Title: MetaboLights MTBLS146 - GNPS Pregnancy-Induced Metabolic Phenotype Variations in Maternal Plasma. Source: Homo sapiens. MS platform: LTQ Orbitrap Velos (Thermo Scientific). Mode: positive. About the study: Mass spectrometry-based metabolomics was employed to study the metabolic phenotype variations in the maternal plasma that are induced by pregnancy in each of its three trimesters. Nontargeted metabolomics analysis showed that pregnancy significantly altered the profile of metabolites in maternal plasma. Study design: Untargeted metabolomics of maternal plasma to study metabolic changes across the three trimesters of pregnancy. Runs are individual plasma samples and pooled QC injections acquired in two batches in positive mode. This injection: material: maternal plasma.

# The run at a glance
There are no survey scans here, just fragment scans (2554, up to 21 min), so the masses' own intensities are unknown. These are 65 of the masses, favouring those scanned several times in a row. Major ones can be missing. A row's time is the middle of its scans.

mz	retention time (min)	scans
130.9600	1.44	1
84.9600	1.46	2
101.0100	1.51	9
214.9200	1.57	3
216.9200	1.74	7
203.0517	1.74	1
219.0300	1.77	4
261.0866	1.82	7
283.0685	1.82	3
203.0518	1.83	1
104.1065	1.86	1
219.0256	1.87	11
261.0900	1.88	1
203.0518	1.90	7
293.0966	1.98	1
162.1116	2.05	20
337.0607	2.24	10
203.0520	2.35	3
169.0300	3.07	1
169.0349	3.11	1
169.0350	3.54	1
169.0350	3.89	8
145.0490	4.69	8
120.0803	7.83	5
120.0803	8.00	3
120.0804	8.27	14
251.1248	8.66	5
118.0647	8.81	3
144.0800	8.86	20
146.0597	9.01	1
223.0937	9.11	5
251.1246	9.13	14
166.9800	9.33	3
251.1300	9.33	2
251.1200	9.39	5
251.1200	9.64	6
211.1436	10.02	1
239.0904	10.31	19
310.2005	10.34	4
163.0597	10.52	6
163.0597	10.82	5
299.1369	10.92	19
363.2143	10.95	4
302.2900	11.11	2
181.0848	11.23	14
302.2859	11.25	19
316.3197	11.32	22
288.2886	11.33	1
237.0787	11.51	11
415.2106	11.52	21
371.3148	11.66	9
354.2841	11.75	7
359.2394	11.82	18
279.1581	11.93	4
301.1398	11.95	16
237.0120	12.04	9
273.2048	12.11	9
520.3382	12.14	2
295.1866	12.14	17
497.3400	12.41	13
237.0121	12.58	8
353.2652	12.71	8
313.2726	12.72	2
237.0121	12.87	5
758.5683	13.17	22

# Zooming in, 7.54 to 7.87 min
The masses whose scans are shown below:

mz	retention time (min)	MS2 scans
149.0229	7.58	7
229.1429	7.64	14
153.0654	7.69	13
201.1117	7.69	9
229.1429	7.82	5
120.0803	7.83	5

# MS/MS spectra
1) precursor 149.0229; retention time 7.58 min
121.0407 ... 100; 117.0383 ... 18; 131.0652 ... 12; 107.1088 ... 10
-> Best ion formula, uncertain: C8H5O3+. This scan alone may not settle the call. Some main peaks are unassigned, so the spectrum may be mixed.

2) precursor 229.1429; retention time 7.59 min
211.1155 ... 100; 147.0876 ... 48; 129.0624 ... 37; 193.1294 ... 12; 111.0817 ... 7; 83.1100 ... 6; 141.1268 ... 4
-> Best ion formula, uncertain: C12H21O4+. This scan alone may not settle the call. Some main peaks are unassigned, so the spectrum may be mixed.

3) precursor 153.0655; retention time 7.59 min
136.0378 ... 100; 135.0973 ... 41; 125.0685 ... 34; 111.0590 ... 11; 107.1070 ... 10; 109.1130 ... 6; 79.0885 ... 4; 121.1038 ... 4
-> [M+H]+ of C7H8N2O2; a weak lead is N1-Methyl-4-pyridone-3-carboxamide, Cn1ccc(=O)c(C(N)=O)c1 or something close to it.
Chance of each structure for C7H8N2O2 [M+H]+: 39% N1-Methyl-4-pyridone-3-carboxamide, Cn1ccc(=O)c(C(N)=O)c1; 61% not listed
Peak assignments: m/z 136.0378 C7H6NO2+

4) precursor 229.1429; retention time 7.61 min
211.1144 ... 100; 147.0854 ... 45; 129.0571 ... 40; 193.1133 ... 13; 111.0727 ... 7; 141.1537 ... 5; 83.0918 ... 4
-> Best ion formula, uncertain: C12H21O4+. This scan alone may not settle the call. Some main peaks are unassigned, so the spectrum may be mixed.

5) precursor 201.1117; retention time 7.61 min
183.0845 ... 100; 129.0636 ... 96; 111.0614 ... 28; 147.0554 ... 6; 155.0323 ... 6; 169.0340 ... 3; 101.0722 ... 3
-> Best ion formula, uncertain: C10H17O4+. This scan alone may not settle the call. Some main peaks are unassigned, so the spectrum may be mixed.

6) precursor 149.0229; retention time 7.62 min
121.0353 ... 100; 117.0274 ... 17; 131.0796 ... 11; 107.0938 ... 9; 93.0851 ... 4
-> Best ion formula, uncertain: C8H5O3+. This scan alone may not settle the call. Some main peaks are unassigned, so the spectrum may be mixed.

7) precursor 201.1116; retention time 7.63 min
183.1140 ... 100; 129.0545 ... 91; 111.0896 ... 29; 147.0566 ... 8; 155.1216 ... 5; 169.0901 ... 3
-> Best ion formula, uncertain: C10H17O4+. This scan alone may not settle the call. Some main peaks are unassigned, so the spectrum may be mixed.

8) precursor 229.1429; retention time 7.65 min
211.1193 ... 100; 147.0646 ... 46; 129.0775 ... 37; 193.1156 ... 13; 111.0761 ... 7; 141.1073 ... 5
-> Best ion formula, uncertain: C12H21O4+. This scan alone may not settle the call. Some main peaks are unassigned, so the spectrum may be mixed.

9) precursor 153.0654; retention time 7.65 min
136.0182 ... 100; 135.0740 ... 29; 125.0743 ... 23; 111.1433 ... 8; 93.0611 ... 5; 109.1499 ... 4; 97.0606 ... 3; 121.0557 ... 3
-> Best ion formula, uncertain: C7H9N2O2+. This scan alone may not settle the call. Some main peaks are unassigned, so the spectrum may be mixed.

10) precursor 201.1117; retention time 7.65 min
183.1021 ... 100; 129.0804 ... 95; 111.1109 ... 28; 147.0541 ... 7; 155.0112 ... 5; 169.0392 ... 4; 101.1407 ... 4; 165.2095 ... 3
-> Best ion formula, uncertain: C10H17O4+. This scan alone may not settle the call. Some main peaks are unassigned, so the spectrum may be mixed.

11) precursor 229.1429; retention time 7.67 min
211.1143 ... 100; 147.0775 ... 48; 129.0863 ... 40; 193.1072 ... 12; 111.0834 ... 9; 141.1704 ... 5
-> Best ion formula, uncertain: C12H21O4+. This scan alone may not settle the call. Some main peaks are unassigned, so the spectrum may be mixed.

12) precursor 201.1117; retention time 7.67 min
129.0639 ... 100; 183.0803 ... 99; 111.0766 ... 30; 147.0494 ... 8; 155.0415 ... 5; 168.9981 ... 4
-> Best ion formula, uncertain: C10H17O4+. This scan alone may not settle the call. Some main peaks are unassigned, so the spectrum may be mixed.

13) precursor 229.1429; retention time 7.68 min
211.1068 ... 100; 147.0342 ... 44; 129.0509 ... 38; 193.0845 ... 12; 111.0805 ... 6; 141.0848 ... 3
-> Best ion formula, uncertain: C12H21O4+. This scan alone may not settle the call. Some main peaks are unassigned, so the spectrum may be mixed.

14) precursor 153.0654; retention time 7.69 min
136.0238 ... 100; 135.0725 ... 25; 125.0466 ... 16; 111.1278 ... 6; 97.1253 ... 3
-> Best ion formula, uncertain: C7H9N2O2+. This scan alone may not settle the call. Some main peaks are unassigned, so the spectrum may be mixed.

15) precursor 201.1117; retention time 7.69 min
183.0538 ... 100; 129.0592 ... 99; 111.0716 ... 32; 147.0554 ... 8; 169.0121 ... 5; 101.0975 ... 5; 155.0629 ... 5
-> Best ion formula, uncertain: C10H17O4+. This scan alone may not settle the call. Some main peaks are unassigned, so the spectrum may be mixed.

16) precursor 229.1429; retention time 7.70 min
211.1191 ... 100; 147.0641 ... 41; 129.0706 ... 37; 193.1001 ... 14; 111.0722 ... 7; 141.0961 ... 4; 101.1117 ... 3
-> Best ion formula, uncertain: C12H21O4+. This scan alone may not settle the call. Some main peaks are unassigned, so the spectrum may be mixed.

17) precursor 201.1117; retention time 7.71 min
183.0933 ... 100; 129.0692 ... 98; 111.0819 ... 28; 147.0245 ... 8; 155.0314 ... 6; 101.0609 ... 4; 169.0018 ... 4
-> Best ion formula, uncertain: C10H17O4+. This scan alone may not settle the call.
Peak assignments: m/z 129.0692 C10H9+; m/z 111.0819 C7H11O+; m/z 101.0609 C5H9O2+

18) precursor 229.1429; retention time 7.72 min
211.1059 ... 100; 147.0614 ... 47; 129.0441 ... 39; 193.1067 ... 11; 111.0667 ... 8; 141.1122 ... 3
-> The ion is C12H21O4+. This scan alone may not settle the call. Some main peaks are unassigned, so the spectrum may be mixed.

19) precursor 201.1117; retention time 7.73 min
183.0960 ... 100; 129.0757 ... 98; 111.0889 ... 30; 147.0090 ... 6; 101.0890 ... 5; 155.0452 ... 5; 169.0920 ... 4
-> Best ion formula, uncertain: C10H17O4+. This scan alone may not settle the call. Some main peaks are unassigned, so the spectrum may be mixed.

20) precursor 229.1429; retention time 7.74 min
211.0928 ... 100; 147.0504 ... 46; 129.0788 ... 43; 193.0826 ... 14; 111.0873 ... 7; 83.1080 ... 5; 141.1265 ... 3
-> The ion is C12H21O4+. This scan alone may not settle the call. Some main peaks are unassigned, so the spectrum may be mixed.

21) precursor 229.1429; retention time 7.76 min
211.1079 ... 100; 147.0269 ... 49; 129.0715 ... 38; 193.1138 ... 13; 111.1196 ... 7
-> The ion is C12H21O4+. This scan alone may not settle the call. Some main peaks are unassigned, so the spectrum may be mixed.

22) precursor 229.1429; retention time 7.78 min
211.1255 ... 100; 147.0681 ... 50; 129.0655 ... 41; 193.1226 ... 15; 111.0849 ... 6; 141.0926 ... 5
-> C12H21O4+; most likely C12H20O4 as [M+H]+. No structure assigned. Some main peaks are unassigned, so the spectrum may be mixed.

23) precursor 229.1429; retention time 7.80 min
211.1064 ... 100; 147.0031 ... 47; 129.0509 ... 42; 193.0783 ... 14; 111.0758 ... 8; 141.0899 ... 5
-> Best ion formula, uncertain: C12H21O4+. This scan alone may not settle the call. Some main peaks are unassigned, so the spectrum may be mixed.

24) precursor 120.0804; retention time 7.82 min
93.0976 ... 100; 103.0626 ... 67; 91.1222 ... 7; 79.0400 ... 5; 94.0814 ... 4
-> Best ion formula, uncertain: C8H10N+. This scan alone may not settle the call. Some main peaks are unassigned, so the spectrum may be mixed.

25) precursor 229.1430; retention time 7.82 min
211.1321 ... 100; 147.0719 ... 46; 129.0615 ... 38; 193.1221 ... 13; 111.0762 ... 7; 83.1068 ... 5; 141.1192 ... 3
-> C12H21O4+; most likely C12H20O4 as [M+H]+. No structure assigned.
Peak assignments: m/z 211.1321 C12H19O3+; m/z 193.1221 C12H17O2+

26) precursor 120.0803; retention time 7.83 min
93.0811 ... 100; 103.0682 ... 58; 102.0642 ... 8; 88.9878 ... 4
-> Best ion formula, uncertain: C8H10N+. This scan alone may not settle the call. Some main peaks are unassigned, so the spectrum may be mixed.

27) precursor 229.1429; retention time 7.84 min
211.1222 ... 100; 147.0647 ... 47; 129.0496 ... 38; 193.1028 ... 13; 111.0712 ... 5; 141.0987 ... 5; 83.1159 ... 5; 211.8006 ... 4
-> Best ion formula, uncertain: C12H21O4+. This scan alone may not settle the call. Some main peaks are unassigned, so the spectrum may be mixed.

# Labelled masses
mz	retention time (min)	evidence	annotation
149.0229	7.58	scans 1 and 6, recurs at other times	tentatively C8H5O3+ (the spectrum may be mixed) (perhaps background, or a peak's tail)
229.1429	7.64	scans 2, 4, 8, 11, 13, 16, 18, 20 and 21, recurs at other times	tentatively C12H21O4+ (the spectrum may be mixed) (perhaps background, or a peak's tail)
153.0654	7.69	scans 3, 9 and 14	tentatively N1-Methyl-4-pyridone-3-carboxamide or an isomer, C7H8N2O2 [M+H]+
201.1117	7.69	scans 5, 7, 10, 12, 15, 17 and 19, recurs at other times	tentatively C10H17O4+ (the spectrum may be mixed) (perhaps background, or a peak's tail)
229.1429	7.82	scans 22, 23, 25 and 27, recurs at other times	probably C12H20O4 [M+H]+ (the spectrum may be mixed) (perhaps background, or a peak's tail)
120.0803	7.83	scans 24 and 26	tentatively C8H10N+ (the spectrum may be mixed)